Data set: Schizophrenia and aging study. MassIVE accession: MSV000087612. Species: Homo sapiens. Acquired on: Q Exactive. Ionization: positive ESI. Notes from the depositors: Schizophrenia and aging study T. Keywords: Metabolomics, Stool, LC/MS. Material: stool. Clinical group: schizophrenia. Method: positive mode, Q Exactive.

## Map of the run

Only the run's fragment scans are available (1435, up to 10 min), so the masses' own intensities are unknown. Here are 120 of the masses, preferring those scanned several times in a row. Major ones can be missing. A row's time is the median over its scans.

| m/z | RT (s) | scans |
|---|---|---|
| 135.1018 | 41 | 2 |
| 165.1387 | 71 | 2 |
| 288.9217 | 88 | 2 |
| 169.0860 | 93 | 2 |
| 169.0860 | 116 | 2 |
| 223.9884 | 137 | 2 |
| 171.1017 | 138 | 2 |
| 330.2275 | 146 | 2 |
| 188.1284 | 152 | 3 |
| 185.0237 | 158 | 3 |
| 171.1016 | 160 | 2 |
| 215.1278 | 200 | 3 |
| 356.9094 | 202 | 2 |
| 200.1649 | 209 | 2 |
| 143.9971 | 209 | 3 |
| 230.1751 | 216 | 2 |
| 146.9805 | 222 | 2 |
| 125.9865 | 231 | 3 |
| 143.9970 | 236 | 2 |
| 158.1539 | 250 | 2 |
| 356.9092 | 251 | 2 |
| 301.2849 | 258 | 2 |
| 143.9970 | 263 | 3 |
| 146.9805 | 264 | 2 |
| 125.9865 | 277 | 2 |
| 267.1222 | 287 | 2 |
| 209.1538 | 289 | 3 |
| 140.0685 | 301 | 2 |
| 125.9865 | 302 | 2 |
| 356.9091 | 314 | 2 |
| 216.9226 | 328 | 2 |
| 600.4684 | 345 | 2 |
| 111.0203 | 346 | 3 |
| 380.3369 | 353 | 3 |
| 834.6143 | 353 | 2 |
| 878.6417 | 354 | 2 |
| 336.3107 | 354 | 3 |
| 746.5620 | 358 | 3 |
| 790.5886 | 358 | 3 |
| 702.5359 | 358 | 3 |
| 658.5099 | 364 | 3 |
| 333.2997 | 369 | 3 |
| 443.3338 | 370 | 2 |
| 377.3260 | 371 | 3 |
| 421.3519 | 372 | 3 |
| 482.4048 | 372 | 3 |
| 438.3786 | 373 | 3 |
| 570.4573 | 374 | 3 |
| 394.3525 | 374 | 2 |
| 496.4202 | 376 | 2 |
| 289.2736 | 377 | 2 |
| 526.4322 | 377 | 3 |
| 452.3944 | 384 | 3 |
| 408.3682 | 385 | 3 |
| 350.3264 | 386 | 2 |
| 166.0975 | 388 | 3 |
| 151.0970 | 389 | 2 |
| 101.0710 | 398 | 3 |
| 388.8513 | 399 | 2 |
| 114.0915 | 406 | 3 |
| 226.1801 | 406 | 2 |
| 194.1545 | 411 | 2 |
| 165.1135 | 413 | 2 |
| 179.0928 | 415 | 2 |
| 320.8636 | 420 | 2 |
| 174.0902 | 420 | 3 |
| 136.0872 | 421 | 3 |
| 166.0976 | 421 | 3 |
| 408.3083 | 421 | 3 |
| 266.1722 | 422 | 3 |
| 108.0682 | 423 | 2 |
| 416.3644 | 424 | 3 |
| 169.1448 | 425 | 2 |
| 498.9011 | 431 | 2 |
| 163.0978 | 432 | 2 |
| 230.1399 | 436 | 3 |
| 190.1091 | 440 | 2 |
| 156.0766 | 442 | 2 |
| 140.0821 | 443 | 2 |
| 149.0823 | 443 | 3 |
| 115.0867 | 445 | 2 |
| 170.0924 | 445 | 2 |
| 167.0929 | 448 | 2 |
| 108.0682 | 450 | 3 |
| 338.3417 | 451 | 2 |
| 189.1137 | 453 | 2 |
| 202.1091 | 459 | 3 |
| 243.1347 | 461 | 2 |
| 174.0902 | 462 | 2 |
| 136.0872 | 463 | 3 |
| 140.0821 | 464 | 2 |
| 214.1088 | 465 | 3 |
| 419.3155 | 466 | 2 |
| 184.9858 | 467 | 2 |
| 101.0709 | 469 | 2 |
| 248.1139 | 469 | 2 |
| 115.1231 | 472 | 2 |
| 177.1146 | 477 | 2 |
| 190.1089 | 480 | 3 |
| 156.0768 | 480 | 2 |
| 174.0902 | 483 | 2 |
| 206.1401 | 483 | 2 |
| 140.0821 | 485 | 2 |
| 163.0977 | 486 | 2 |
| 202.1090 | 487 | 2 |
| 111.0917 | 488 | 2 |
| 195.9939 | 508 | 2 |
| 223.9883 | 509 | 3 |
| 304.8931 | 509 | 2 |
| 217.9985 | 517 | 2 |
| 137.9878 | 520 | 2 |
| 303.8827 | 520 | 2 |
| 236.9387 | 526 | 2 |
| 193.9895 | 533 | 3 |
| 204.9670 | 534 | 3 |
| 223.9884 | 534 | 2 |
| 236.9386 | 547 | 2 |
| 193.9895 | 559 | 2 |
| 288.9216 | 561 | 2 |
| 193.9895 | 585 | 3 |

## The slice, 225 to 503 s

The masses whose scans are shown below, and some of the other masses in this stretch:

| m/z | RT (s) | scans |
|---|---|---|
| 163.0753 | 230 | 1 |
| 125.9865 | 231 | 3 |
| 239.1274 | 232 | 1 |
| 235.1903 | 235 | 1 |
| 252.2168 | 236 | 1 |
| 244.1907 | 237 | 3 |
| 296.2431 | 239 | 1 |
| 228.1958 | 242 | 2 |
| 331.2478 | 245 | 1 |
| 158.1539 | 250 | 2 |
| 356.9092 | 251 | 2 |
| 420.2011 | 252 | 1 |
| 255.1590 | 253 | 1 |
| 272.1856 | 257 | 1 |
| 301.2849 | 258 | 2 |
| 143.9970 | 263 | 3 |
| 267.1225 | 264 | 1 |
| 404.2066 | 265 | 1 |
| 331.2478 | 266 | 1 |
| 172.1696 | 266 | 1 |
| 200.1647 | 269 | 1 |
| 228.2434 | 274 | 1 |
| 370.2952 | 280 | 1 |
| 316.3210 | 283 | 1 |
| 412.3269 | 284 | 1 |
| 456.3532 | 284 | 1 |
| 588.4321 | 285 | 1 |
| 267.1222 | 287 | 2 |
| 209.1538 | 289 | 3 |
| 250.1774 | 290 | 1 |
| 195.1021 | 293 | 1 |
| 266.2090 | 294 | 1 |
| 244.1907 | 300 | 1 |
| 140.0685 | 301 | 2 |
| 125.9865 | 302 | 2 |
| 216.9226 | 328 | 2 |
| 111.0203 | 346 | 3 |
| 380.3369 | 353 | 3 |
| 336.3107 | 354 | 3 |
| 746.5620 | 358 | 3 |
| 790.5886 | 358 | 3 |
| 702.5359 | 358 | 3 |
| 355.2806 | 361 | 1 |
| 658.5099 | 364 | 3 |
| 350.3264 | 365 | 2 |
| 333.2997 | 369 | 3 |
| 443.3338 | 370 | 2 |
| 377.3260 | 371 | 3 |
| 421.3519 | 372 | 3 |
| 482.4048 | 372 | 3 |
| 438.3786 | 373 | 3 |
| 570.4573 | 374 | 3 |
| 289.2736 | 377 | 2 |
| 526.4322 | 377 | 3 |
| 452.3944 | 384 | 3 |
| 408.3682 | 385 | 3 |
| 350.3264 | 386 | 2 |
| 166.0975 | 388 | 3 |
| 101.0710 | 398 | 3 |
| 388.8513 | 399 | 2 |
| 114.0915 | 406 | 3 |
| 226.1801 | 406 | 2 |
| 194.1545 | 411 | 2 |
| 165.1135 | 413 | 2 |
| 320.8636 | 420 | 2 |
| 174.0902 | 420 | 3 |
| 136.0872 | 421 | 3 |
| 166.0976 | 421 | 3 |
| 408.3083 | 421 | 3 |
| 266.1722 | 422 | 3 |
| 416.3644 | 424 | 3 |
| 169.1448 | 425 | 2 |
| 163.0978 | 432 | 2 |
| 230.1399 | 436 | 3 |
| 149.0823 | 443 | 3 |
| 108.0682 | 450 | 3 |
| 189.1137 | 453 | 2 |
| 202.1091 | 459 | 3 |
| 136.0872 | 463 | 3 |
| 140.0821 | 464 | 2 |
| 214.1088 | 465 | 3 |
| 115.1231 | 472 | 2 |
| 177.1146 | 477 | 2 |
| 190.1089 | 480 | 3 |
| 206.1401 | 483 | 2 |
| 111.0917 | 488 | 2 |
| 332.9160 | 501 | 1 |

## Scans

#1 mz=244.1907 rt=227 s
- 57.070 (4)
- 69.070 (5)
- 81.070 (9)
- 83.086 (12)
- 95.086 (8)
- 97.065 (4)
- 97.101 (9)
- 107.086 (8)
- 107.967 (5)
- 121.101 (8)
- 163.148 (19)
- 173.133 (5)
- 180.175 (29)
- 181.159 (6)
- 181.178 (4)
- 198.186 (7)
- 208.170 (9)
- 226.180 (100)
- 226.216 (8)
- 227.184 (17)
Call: Likely formula C13H25NO3 ([M+H]+, ion C13H26NO3+). (p = 0.97). Likely class: Fatty Acyls.
Structure candidates for C13H25NO3 [M+H]+, most likely first:
21% 13-amino-13-oxotridecanoic acid, NC(=O)CCCCCCCCCCCC(=O)O (in silico)
79% not listed
Annotated peaks:
m/z 226.180 C13H24NO2+ (loss of H2O)
m/z 208.170 C13H22NO+ (loss of 2 H2O)
m/z 198.186 C12H24NO+ (loss of CH2O2)
m/z 181.159 C12H21O+ (loss of CH5NO2)
m/z 180.175 C12H22N+ (loss of CH2O2 + H2O)
m/z 173.133 C13H17+
m/z 163.148 C12H19+
m/z 121.101 C9H13+
m/z 107.086 C8H11+
m/z 97.101 C7H13+
m/z 97.065 C6H9O+
m/z 95.086 C7H11+
m/z 83.086 C6H11+
m/z 81.070 C6H9+
m/z 69.070 C5H9+
m/z 57.070 C4H9+

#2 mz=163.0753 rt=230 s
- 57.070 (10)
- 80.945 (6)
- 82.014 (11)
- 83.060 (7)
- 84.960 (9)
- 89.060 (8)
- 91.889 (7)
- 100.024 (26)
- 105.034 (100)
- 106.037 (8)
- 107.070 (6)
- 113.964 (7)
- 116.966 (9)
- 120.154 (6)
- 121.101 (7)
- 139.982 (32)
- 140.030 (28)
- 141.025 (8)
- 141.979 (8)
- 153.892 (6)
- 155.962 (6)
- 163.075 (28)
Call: The ion is C10H11O2+. Possibly formed in the source. (p = 0.98).
Annotated peaks:
m/z 163.075 precursor
m/z 105.034 C7H5O+ (loss of C3H6O)

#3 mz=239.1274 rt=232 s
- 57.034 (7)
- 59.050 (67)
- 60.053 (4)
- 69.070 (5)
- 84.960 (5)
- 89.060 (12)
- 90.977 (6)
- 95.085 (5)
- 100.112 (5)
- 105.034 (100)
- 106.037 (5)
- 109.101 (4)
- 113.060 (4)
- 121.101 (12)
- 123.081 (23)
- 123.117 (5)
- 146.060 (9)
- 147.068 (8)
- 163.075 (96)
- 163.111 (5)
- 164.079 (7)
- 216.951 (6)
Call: Likely formula C13H18O4 ([M+H]+, ion C13H19O4+). (p = 0.94).
Structure candidates for C13H18O4 [M+H]+, most likely first:
14% 2-[2-(2-methoxyethoxy)ethoxy]-1-phenylethanone, COCCOCCOCC(=O)c1ccccc1
9% 1-(2-hydroxypropoxy)propan-2-yl benzoate, CC(O)COCC(C)OC(=O)c1ccccc1
77% not listed
Annotated peaks:
m/z 163.111 C11H15O+ (loss of C2H4O3)
m/z 163.075 C10H11O2+ (loss of C3H8O2)
m/z 123.117 C9H15+
m/z 123.081 C8H11O+
m/z 121.101 C9H13+
m/z 113.060 C6H9O2+
m/z 109.101 C8H13+
m/z 105.034 C7H5O+
m/z 95.085 C7H11+
m/z 89.060 C4H9O2+
m/z 69.070 C5H9+
m/z 59.050 C3H7O+
m/z 57.034 C3H5O+

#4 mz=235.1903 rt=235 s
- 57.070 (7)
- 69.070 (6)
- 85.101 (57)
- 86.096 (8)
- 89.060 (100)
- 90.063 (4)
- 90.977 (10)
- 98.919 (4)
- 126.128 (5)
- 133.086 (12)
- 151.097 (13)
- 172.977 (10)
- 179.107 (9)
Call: Likely formula C12H26O4 ([M+H]+, ion C12H27O4+). (p = 0.98). Likely class: Organooxygen compounds.
Structure candidates for C12H26O4 [M+H]+, most likely first:
24% 2-[2-(2-hexoxyethoxy)ethoxy]ethanol, CCCCCCOCCOCCOCCO
5% 2-[2-[2-(4-methylpentoxy)ethoxy]ethoxy]ethanol, CC(C)CCCOCCOCCOCCO
4% CCC(C)CCOCCOCCOCCO (in silico)
67% not listed
Annotated peaks:
m/z 151.097 C6H15O4+ (loss of C6H12)
m/z 133.086 C6H13O3+
m/z 89.060 C4H9O2+
m/z 85.101 C6H13+
m/z 69.070 C5H9+
m/z 57.070 C4H9+

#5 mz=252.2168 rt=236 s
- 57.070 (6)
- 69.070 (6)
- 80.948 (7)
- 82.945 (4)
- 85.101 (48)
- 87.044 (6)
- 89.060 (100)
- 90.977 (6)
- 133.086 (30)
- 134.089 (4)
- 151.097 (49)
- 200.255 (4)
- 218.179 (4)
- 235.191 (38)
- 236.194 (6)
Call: Comes out with scan 4, and together they fit one molecule, C12H26O4, as [M+H]+ there and [M+NH4]+ here. The ion is then C12H30NO4+.
Annotated peaks:
m/z 235.191 C12H27O4+ (loss of NH3)
m/z 151.097 C6H15O4+
m/z 133.086 C6H13O3+
m/z 89.060 C4H9O2+
m/z 87.044 C4H7O2+
m/z 85.101 C6H13+
m/z 69.070 C5H9+
m/z 57.070 C4H9+

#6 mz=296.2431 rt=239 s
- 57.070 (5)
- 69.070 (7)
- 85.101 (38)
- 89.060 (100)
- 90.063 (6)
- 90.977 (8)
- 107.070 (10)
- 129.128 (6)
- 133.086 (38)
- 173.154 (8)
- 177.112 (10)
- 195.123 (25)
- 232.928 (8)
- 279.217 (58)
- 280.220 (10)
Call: Likely formula C14H30O5 ([M+NH4]+, ion C14H34NO5+). (p = 0.97). Likely class: Organooxygen compounds.
Structure candidates for C14H30O5 [M+NH4]+, most likely first:
12% 2-[2-[2-[2-(4-methylpentoxy)ethoxy]ethoxy]ethoxy]ethanol, CC(C)CCCOCCOCCOCCOCCO
5% 2-[2-[2-[2-(3-methylpentoxy)ethoxy]ethoxy]ethoxy]ethanol, CCC(C)CCOCCOCCOCCOCCO
4% 2-[2-[2-(2-hexoxyethoxy)ethoxy]ethoxy]ethanol, CCCCCCOCCOCCOCCOCCO (in silico)
79% not listed
Annotated peaks:
m/z 279.217 C14H31O5+ (loss of NH3)
m/z 195.123 C8H19O5+
m/z 133.086 C6H13O3+
m/z 129.128 C8H17O+
m/z 107.070 C4H11O3+
m/z 89.060 C4H9O2+
m/z 85.101 C6H13+
m/z 69.070 C5H9+
m/z 57.070 C4H9+

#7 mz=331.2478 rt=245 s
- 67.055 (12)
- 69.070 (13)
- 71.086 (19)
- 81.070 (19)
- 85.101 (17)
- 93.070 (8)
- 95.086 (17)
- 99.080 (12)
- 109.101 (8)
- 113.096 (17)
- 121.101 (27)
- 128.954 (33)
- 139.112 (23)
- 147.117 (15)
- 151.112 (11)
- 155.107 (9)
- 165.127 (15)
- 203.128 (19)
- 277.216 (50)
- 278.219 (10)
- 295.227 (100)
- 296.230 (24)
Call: Likely formula C18H34O5 ([M+H]+, ion C18H35O5+). (p = 0.98).
Annotated peaks:
m/z 295.227 C18H31O3+ (loss of 2 H2O)
m/z 277.216 C18H29O2+ (loss of 3 H2O)
m/z 203.128 C10H19O4+
m/z 165.127 C11H17O+
m/z 155.107 C9H15O2+
m/z 151.112 C10H15O+
m/z 147.117 C11H15+
m/z 139.112 C9H15O+
m/z 121.101 C9H13+
m/z 113.096 C7H13O+
m/z 109.101 C8H13+
m/z 99.080 C6H11O+
m/z 95.086 C7H11+
m/z 93.070 C7H9+
m/z 85.101 C6H13+
m/z 81.070 C6H9+
m/z 71.086 C5H11+
m/z 69.070 C5H9+
m/z 67.055 C5H7+

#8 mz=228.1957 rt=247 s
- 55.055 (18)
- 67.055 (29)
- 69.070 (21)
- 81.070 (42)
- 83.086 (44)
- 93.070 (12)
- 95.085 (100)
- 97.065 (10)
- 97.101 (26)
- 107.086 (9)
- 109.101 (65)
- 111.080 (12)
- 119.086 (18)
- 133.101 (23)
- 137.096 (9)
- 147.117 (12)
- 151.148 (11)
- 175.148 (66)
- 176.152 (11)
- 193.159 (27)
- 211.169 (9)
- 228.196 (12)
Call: The ion is C13H26NO2+. (p = 1.00). Likely class: Fatty Acyls.
Annotated peaks:
m/z 228.196 precursor
m/z 211.169 C13H23O2+ (loss of NH3)
m/z 193.159 C13H21O+ (loss of H2O + NH3)
m/z 175.148 C13H19+ (loss of 2 H2O + NH3)
m/z 151.148 C11H19+ (loss of C2H7NO2)
m/z 147.117 C11H15+
m/z 133.101 C10H13+
m/z 119.086 C9H11+
m/z 111.080 C7H11O+
m/z 109.101 C8H13+
m/z 107.086 C8H11+
m/z 97.101 C7H13+
m/z 97.065 C6H9O+
m/z 95.085 C7H11+
m/z 93.070 C7H9+
m/z 83.086 C6H11+
m/z 81.070 C6H9+
m/z 69.070 C5H9+
m/z 67.055 C5H7+
m/z 55.055 C4H7+

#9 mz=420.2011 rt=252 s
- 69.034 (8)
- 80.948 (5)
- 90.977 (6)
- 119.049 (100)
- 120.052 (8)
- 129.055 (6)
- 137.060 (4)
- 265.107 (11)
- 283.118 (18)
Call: Likely formula C22H26O7 ([M+NH4]+, ion C22H30NO7+). (p = 0.96). Likely class: Benzene and substituted derivatives.
Annotated peaks:
m/z 283.118 C14H19O6+
m/z 265.107 C14H17O5+
m/z 137.060 C8H9O2+
m/z 129.055 C6H9O3+
m/z 119.049 C8H7O+
m/z 69.034 C4H5O+

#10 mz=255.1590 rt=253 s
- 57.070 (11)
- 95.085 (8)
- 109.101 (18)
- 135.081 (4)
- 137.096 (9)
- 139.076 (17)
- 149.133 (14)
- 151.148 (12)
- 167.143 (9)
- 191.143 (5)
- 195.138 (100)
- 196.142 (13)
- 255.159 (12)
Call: Likely formula C14H22O4 ([M+H]+, ion C14H23O4+). (p = 0.90).
Annotated peaks:
m/z 255.159 precursor
m/z 195.138 C12H19O2+ (loss of C2H4O2)
m/z 191.143 C13H19O+ (loss of CH2O2 + H2O)
m/z 167.143 C11H19O+ (loss of C3H4O3)
m/z 151.148 C11H19+
m/z 149.133 C11H17+
m/z 139.076 C8H11O2+
m/z 137.096 C9H13O+
m/z 135.081 C9H11O+
m/z 109.101 C8H13+
m/z 95.085 C7H11+
m/z 57.070 C4H9+

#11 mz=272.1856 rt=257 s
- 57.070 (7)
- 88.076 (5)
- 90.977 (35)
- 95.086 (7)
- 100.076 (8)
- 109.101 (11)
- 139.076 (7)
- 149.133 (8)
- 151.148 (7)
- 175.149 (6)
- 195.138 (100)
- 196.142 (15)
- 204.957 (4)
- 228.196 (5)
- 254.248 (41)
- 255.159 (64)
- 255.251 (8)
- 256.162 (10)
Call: Appears at about the same time as scan 10, and together they fit one molecule, C14H22O4, as [M+H]+ there and [M+NH4]+ here. So this ion is probably C14H26NO4+.
Structure candidates for C14H22O4 [M+NH4]+, most likely first:
16% CCC1(C(C)C)OC(=O)C(=C(C)OC(C)=O)C1C
6% CC(C)(C)CC(C)(C)C1=CC(=O)OC1CC(=O)O
5% CCC1(CC)OC(=O)C(=C(C)OC(C)=O)C1(C)C
73% not listed
Annotated peaks:
m/z 255.159 C14H23O4+ (loss of NH3)
m/z 228.196 C13H26NO2+ (loss of CO2)
m/z 195.138 C12H19O2+ (loss of C2H7NO2)
m/z 175.149 C13H19+
m/z 151.148 C11H19+
m/z 149.133 C11H17+
m/z 139.076 C8H11O2+
m/z 109.101 C8H13+
m/z 95.086 C7H11+
m/z 57.070 C4H9+

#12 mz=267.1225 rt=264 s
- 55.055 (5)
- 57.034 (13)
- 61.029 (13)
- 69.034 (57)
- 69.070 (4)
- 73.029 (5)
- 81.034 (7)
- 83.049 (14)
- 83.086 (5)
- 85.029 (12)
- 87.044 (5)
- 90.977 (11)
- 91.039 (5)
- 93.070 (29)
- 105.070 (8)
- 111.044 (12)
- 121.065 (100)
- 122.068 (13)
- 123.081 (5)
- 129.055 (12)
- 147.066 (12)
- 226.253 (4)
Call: The ion is C14H19O5+. (p = 1.00).
Structure candidates for C14H20O6 [M+H-H2O]+, most likely first:
6% Cc1ccc(C2OC(CO)C(O)C(C(O)CO)O2)cc1
6% Cc1ccc(C2OCC(O)C(C(O)C(O)CO)O2)cc1
88% not listed
Annotated peaks:
m/z 147.066 C6H11O4+
m/z 129.055 C6H9O3+
m/z 123.081 C8H11O+
m/z 121.065 C8H9O+
m/z 111.044 C6H7O2+
m/z 105.070 C8H9+
m/z 93.070 C7H9+
m/z 91.039 C3H7O3+
m/z 87.044 C4H7O2+
m/z 85.029 C4H5O2+
m/z 83.086 C6H11+
m/z 83.049 C5H7O+
m/z 81.034 C5H5O+
m/z 73.029 C3H5O2+
m/z 69.070 C5H9+
m/z 69.034 C4H5O+
m/z 61.029 C2H5O2+
m/z 57.034 C3H5O+
m/z 55.055 C4H7+

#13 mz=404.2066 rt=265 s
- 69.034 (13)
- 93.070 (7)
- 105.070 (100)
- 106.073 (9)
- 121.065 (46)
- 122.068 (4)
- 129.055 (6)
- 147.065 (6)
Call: Likely formula C22H26O6 ([M+NH4]+, ion C22H30NO6+). (p = 0.98).
Structure candidates for C22H26O6 [M+NH4]+, most likely first:
47% Cc1ccc(C2OC3COC(c4ccc(C)cc4)OC3C(C(O)CO)O2)cc1
9% Cc1ccc(C2OCC(C(O)C(O)C3COC(c4ccc(C)cc4)O3)O2)cc1
4% Cc1ccccc1C1OC2COC(c3ccccc3C)OC2C(C(O)CO)O1
3% Cc1ccc(C2OCC(C3OC(c4ccc(C)cc4)OC3C(O)CO)O2)cc1
37% not listed
Annotated peaks:
m/z 147.065 C6H11O4+
m/z 129.055 C6H9O3+
m/z 121.065 C8H9O+
m/z 105.070 C8H9+
m/z 93.070 C7H9+
m/z 69.034 C4H5O+

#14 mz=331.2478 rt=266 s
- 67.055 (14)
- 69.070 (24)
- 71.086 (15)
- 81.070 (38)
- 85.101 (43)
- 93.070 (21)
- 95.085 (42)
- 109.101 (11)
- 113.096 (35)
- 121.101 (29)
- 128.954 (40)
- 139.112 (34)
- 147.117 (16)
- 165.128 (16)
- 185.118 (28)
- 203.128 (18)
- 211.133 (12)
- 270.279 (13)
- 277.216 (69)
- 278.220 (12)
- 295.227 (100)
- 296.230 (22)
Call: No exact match. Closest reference: FA 18:1;O2 ([M+H]+ 315.2530), shifted by +15.9949 (+O). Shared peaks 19, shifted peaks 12. Likely C18H34O5, observed as [M+H]+. The scaffold is a hypothesis.
Annotated peaks:
m/z 295.227 C18H31O3+ (loss of 2 H2O)
m/z 277.216 C18H29O2+ (loss of 3 H2O)
m/z 203.128 C10H19O4+
m/z 165.128 C11H17O+
m/z 147.117 C11H15+
m/z 139.112 C9H15O+
m/z 121.101 C9H13+
m/z 113.096 C7H13O+
m/z 109.101 C8H13+
m/z 95.085 C7H11+
m/z 93.070 C7H9+
m/z 85.101 C6H13+
m/z 81.070 C6H9+
m/z 71.086 C5H11+
m/z 69.070 C5H9+
m/z 67.055 C5H7+

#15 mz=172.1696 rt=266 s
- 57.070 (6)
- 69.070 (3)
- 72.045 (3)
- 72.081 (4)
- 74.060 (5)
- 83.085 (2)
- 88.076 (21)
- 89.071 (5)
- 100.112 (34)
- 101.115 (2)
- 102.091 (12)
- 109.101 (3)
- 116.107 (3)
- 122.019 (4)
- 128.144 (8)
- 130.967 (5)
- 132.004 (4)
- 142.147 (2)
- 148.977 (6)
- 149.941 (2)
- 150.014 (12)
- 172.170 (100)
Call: Likely formula C10H21NO ([M+H]+, ion C10H22NO+). (p = 0.96).
Structure candidates for C10H21NO [M+H]+, most likely first:
8% N,N-Dimethyloctanamide, CCCCCCCC(=O)N(C)C
5% N-pentylpentanamide, CCCCCNC(=O)CCCC
5% Decanamide, CCCCCCCCCC(N)=O
82% not listed
Annotated peaks:
m/z 172.170 precursor
m/z 128.144 C8H18N+ (loss of C2H4O)
m/z 116.107 C6H14NO+ (loss of C4H8)
m/z 109.101 C8H13+
m/z 102.091 C5H12NO+ (loss of C5H10)
m/z 100.112 C6H14N+ (loss of C4H8O)
m/z 88.076 C4H10NO+ (loss of C6H12)
m/z 83.085 C6H11+ (loss of C4H11NO)
m/z 74.060 C3H8NO+ (loss of C7H14)
m/z 72.081 C4H10N+
m/z 72.045 C3H6NO+
m/z 69.070 C5H9+
m/z 57.070 C4H9+

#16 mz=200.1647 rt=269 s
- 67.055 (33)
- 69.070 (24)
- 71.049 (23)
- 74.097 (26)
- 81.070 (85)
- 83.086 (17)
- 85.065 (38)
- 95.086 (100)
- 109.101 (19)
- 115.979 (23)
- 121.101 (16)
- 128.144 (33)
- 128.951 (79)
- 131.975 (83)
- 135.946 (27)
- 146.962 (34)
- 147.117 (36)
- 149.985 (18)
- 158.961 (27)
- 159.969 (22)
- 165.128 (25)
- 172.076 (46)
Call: The ion is C11H22NO2+. (p = 0.96).
Annotated peaks:
m/z 165.128 C11H17O+ (loss of H2O + NH3)
m/z 147.117 C11H15+ (loss of 2 H2O + NH3)
m/z 121.101 C9H13+
m/z 109.101 C8H13+ (loss of C3H9NO2)
m/z 95.086 C7H11+
m/z 85.065 C5H9O+
m/z 83.086 C6H11+
m/z 81.070 C6H9+
m/z 71.049 C4H7O+
m/z 69.070 C5H9+
m/z 67.055 C5H7+

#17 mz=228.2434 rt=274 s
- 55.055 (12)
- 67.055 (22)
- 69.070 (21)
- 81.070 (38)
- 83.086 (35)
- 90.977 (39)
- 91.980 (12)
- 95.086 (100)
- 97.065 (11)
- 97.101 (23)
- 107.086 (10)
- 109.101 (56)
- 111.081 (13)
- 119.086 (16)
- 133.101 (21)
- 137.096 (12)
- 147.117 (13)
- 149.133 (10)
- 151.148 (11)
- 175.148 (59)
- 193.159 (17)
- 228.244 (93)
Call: Likely formula C13H29N3 ([M+H]+, ion C13H30N3+). (p = 0.93). Likely class: Organonitrogen compounds. This scan alone may not settle the call.
Structure candidates for C13H29N3 [M+H]+, most likely first:
15% Dodecylguanidine, CCCCCCCCCCCCNC(=N)N
85% not listed
Annotated peaks:
m/z 228.244 precursor
m/z 119.086 C9H11+
m/z 109.101 C8H13+
m/z 107.086 C8H11+
m/z 97.101 C7H13+
m/z 95.086 C7H11+
m/z 83.086 C6H11+
m/z 81.070 C6H9+
m/z 69.070 C5H9+
m/z 67.055 C5H7+
m/z 55.055 C4H7+

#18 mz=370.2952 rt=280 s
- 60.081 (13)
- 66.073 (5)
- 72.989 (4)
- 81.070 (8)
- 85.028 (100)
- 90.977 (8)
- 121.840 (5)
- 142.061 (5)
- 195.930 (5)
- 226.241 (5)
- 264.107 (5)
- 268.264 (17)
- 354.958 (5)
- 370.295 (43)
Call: Likely formula C21H40NO4 ([M]+, ion C21H40NO4+). (p = 0.77). Likely class: Fatty Acyls.
Annotated peaks:
m/z 370.295 precursor
m/z 268.264 C17H34NO+
m/z 85.028 C4H5O2+
m/z 81.070 C6H9+
m/z 60.081 C3H10N+

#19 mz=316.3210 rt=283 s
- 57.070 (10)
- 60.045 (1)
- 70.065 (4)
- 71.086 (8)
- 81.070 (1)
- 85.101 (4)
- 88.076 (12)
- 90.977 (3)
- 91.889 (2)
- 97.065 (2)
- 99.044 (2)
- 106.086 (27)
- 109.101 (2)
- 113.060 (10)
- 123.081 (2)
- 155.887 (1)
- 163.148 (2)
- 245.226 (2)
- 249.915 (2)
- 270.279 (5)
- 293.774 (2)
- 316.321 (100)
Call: The ion is C19H42NO2+. (p = 1.00).
Annotated peaks:
m/z 316.321 precursor
m/z 270.279 C17H36NO+ (loss of C2H6O)
m/z 163.148 C12H19+
m/z 109.101 C8H13+
m/z 97.065 C6H9O+
m/z 85.101 C6H13+
m/z 81.070 C6H9+
m/z 71.086 C5H11+
m/z 57.070 C4H9+

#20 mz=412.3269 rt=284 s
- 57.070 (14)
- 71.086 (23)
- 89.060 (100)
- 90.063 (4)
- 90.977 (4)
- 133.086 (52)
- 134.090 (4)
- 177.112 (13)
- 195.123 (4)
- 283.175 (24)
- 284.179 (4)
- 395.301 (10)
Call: Likely formula C20H42O7 ([M+NH4]+, ion C20H46NO7+). (p = 0.96). Likely class: Organooxygen compounds.
Structure candidates for C20H42O7 [M+NH4]+, most likely first:
47% CCCCCCCCOCCOCCOCCOCCOCCOCCO
4% CCCCC(CC)COCCOCCOCCOCCOCCOCCO
49% not listed
Annotated peaks:
m/z 395.301 C20H43O7+ (loss of NH3)
m/z 283.175 C12H27O7+
m/z 195.123 C8H19O5+
m/z 177.112 C8H17O4+
m/z 133.086 C6H13O3+
m/z 89.060 C4H9O2+
m/z 71.086 C5H11+
m/z 57.070 C4H9+

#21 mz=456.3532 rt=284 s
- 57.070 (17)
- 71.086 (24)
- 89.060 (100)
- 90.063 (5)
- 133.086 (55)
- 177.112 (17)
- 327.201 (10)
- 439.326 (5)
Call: Likely formula C22H46O8 ([M+NH4]+, ion C22H50NO8+). (p = 1.00). Likely class: Organooxygen compounds.
Structure candidates for C22H46O8 [M+NH4]+, most likely first:
47% CCCCCCCCOCCOCCOCCOCCOCCOCCOCCO
9% CCCCC(CC)COCCOCCOCCOCCOCCOCCOCCO
44% not listed
Annotated peaks:
m/z 439.326 C22H47O8+ (loss of NH3)
m/z 327.201 C14H31O8+
m/z 177.112 C8H17O4+
m/z 133.086 C6H13O3+
m/z 89.060 C4H9O2+
m/z 71.086 C5H11+
m/z 57.070 C4H9+

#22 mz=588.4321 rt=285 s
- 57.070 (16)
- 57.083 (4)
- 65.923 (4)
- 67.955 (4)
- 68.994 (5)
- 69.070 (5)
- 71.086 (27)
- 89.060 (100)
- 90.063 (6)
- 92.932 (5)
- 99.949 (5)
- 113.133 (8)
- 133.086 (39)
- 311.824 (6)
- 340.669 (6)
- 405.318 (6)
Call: Likely formula C28H58O11 ([M+NH4]+, ion C28H62NO11+). (p = 0.95). Likely class: Organooxygen compounds.
Structure candidates for C28H58O11 [M+NH4]+, most likely first:
50% CCCCCCCCOCCOCCOCCOCCOCCOCCOCCOCCOCCOCCO
6% CCCCC(CC)COCCOCCOCCOCCOCCOCCOCCOCCOCCOCCO
44% not listed
Annotated peaks:
m/z 133.086 C6H13O3+
m/z 113.133 C8H17+
m/z 89.060 C4H9O2+
m/z 71.086 C5H11+
m/z 69.070 C5H9+
m/z 57.070 C4H9+

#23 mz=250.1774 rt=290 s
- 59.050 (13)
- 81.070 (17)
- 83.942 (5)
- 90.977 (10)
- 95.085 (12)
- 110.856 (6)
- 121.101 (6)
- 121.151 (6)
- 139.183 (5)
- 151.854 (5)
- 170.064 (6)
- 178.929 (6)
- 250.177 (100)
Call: The ion is C13H25NNaO2+. Another ion of the same compound would help confirm this. (p = 0.97).
Annotated peaks:
m/z 250.177 precursor
m/z 121.101 C9H13+
m/z 95.085 C7H11+
m/z 81.070 C6H9+
m/z 59.050 C3H7O+

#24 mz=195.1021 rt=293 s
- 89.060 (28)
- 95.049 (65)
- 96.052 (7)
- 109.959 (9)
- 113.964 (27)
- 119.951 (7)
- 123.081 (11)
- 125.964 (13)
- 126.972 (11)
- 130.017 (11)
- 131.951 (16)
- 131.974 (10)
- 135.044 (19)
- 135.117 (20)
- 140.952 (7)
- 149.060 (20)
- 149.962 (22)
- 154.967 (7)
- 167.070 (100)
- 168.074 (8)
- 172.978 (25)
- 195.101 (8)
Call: Likely formula C11H14O3 ([M+H]+, ion C11H15O3+). (p = 0.96).
Structure candidates for C11H14O3 [M+H]+, most likely first:
46% Ethyl 4-ethoxybenzoate, CCOC(=O)c1ccc(OCC)cc1
54% not listed
Annotated peaks:
m/z 195.101 precursor
m/z 167.070 C9H11O3+ (loss of C2H4)
m/z 149.060 C9H9O2+ (loss of C2H6O)
m/z 135.044 C8H7O2+ (loss of C3H8O)
m/z 123.081 C8H11O+ (loss of C3H4O2)
m/z 95.049 C6H7O+

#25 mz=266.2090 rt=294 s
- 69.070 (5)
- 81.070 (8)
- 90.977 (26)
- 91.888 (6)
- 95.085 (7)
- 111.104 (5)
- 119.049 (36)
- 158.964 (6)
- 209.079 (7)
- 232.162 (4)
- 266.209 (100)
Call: The ion is C14H29NNaO2+. Another ion of the same compound would help confirm this.

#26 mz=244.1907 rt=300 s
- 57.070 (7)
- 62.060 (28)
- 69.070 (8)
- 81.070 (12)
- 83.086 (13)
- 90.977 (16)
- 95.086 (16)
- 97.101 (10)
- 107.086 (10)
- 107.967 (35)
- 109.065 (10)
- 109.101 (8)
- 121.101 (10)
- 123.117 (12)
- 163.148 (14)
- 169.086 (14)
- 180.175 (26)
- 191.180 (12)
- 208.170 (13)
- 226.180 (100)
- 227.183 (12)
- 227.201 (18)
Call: Likely formula C13H25NO3 ([M+H]+, ion C13H26NO3+). (p = 0.93). Likely class: Fatty Acyls.
Structure candidates for C13H25NO3 [M+H]+, most likely first:
13% 13-amino-13-oxotridecanoic acid, NC(=O)CCCCCCCCCCCC(=O)O (in silico)
5% N-Undecanoylglycine, CCCCCCCCCCC(=O)NCC(=O)O
82% not listed
Annotated peaks:
m/z 226.180 C13H24NO2+ (loss of H2O)
m/z 208.170 C13H22NO+ (loss of 2 H2O)
m/z 180.175 C12H22N+ (loss of CH2O2 + H2O)
m/z 163.148 C12H19+
m/z 123.117 C9H15+
m/z 121.101 C9H13+
m/z 109.101 C8H13+
m/z 109.065 C7H9O+
m/z 107.086 C8H11+
m/z 97.101 C7H13+
m/z 95.086 C7H11+
m/z 83.086 C6H11+
m/z 81.070 C6H9+
m/z 69.070 C5H9+
m/z 62.060 C2H8NO+
m/z 57.070 C4H9+

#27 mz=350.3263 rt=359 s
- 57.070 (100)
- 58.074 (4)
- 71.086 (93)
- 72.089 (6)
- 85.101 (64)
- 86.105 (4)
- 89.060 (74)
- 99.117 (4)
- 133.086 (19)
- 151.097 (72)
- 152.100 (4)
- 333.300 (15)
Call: [M+NH4]+ of C19H40O4; a weak lead is 2-[2-(2-tridecoxyethoxy)ethoxy]ethanol, CCCCCCCCCCCCCOCCOCCOCCO or something close to it. (p = 0.59). Likely class: Organooxygen compounds.
Annotated peaks:
m/z 333.300 C19H41O4+ (loss of NH3)
m/z 151.097 C6H15O4+
m/z 99.117 C7H15+
m/z 85.101 C6H13+
m/z 71.086 C5H11+
m/z 57.070 C4H9+

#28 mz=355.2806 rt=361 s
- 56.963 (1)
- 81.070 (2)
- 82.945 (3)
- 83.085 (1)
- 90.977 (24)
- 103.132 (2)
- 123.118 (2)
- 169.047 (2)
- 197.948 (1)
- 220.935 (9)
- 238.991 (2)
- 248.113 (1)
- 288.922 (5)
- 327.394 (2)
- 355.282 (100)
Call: Appears at about the same time as scan 27, and the two masses fit one molecule, C19H40O4, as [M+NH4]+ there and [M+Na]+ here. That would make the ion C19H40NaO4+.

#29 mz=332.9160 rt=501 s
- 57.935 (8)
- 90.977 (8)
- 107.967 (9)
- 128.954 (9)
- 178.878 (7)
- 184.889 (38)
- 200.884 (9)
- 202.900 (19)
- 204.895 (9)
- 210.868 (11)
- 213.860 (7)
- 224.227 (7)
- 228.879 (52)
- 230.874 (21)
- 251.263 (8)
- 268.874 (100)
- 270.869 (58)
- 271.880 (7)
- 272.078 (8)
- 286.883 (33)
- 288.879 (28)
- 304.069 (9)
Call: Likely inorganic or metal-containing ion. (p = 0.80)

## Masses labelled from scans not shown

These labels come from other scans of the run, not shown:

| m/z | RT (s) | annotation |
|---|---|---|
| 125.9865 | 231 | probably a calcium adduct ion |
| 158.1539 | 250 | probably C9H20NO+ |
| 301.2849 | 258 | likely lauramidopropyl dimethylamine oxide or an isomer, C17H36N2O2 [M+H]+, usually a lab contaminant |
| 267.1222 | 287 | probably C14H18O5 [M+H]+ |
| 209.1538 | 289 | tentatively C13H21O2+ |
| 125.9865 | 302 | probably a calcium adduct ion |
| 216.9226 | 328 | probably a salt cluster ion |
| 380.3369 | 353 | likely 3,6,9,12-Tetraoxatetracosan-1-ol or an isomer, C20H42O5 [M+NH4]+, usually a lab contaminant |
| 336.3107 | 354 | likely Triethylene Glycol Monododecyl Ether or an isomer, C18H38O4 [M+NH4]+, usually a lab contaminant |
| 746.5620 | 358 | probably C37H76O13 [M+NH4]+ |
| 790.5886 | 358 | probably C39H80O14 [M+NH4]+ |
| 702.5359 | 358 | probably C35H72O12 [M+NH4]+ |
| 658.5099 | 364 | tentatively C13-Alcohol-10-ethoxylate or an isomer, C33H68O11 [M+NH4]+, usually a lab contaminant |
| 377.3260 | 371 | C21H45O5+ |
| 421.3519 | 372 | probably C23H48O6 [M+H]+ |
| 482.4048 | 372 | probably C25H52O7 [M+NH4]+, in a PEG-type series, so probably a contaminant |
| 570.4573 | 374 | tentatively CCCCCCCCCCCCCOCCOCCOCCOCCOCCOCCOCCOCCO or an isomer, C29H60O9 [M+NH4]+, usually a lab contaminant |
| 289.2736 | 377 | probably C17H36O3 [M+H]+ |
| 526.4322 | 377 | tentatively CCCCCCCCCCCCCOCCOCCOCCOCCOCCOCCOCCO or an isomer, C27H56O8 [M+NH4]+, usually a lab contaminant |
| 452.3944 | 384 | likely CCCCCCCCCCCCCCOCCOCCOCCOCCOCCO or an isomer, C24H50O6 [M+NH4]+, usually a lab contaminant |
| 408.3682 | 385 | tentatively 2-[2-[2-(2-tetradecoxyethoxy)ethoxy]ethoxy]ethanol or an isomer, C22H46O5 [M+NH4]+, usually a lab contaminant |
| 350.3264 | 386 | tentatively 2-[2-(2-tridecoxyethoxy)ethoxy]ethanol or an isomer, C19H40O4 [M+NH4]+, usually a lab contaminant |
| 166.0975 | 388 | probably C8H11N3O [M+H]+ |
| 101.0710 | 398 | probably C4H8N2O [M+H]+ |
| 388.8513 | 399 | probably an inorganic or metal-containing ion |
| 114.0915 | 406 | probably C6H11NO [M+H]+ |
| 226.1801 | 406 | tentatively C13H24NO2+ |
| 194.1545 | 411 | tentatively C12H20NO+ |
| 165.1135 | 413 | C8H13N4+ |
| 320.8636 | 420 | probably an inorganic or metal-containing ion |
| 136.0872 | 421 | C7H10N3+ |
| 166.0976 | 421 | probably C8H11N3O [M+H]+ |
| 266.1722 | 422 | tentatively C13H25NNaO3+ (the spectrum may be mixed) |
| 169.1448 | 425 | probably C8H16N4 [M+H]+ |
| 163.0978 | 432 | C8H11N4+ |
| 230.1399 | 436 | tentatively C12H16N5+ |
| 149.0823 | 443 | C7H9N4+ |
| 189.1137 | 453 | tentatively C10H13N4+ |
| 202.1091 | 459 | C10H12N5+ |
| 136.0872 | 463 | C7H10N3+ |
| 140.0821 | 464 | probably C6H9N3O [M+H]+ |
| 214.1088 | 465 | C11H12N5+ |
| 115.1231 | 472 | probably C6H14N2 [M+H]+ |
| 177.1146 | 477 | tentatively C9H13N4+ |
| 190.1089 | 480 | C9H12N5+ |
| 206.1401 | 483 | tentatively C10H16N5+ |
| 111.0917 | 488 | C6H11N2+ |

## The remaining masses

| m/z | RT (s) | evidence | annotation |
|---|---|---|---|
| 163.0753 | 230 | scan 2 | C10H11O2+ |
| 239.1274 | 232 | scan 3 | probably C13H18O4 [M+H]+ |
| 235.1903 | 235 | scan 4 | probably C12H26O4 [M+H]+ |
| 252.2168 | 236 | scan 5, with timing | probably [M+NH4]+ of the molecule that gives 235.1903 (C12H26O4) |
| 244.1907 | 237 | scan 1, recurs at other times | probably C13H25NO3 [M+H]+ (perhaps background, or a peak's tail) |
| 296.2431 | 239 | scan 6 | probably C14H30O5 [M+NH4]+ |
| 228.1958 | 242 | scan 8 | C13H26NO2+ |
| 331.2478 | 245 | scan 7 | probably C18H34O5 [M+H]+ |
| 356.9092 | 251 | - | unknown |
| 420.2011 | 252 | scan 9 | probably C22H26O7 [M+NH4]+ |
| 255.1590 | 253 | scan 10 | probably C14H22O4 [M+H]+ |
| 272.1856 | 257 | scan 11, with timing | probably [M+NH4]+ of the molecule that gives 255.1590 (C14H22O4) |
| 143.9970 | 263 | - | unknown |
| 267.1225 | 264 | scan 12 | C14H19O5+ |
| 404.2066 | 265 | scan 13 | probably C22H26O6 [M+NH4]+ |
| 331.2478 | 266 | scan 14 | probably C18H34O5 [M+H]+ |
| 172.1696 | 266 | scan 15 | probably C10H21NO [M+H]+ |
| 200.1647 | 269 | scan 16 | C11H22NO2+ |
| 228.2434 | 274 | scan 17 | probably C13H29N3 [M+H]+ |
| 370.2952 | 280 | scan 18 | probably C21H40NO4 [M]+ |
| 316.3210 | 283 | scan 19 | C19H42NO2+ |
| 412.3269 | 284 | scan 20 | probably C20H42O7 [M+NH4]+, in a PEG-type series, so probably a contaminant |
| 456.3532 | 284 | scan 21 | probably C22H46O8 [M+NH4]+, in a PEG-type series, so probably a contaminant |
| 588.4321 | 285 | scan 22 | probably C28H58O11 [M+NH4]+, in a PEG-type series, so probably a contaminant |
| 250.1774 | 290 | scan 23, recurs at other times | probably C13H25NNaO2+ (perhaps background, or a peak's tail) |
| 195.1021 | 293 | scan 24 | probably C11H14O3 [M+H]+ |
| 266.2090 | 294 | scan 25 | probably C14H29NNaO2+ |
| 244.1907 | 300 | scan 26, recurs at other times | probably C13H25NO3 [M+H]+ (perhaps background, or a peak's tail) |
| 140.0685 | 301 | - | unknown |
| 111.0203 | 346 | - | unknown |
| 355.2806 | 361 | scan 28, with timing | probably [M+Na]+ of the molecule that gives 350.3264 (tentatively 2-[2-(2-tridecoxyethoxy)ethoxy]ethanol or an isomer), usually a lab contaminant |
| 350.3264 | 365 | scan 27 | tentatively 2-[2-(2-tridecoxyethoxy)ethoxy]ethanol or an isomer, C19H40O4 [M+NH4]+, usually a lab contaminant |
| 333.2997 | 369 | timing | probably [M+H]+ of the molecule that gives 350.3264 (tentatively 2-[2-(2-tridecoxyethoxy)ethoxy]ethanol or an isomer), usually a lab contaminant |
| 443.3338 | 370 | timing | probably [M+Na]+ of the molecule that gives 421.3519 (C23H48O6) |
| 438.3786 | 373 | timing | probably [M+NH4]+ of the molecule that gives 421.3519 (C23H48O6) |
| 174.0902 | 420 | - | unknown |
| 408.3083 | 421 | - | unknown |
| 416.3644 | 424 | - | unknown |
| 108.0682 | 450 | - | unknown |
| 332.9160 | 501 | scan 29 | probably an inorganic or metal-containing ion |

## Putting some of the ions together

- At 235 s, 2 masses probably come from one molecule, C12H26O4: 235.1903 [M+H]+ and 252.2168 [M+NH4]+.
- At 253 s, 2 masses probably come from one molecule, C14H22O4: 255.1590 [M+H]+ and 272.1856 [M+NH4]+.
- At 365 s, 3 masses probably come from one molecule, tentatively 2-[2-(2-tridecoxyethoxy)ethoxy]ethanol or an isomer (C19H40O4), usually a lab contaminant: 350.3264 [M+NH4]+, 333.2997 [M+H]+ and 355.2806 [M+Na]+.
- At 372 s, 3 masses probably come from one molecule, C23H48O6: 421.3519 [M+H]+, 443.3338 [M+Na]+ and 438.3786 [M+NH4]+.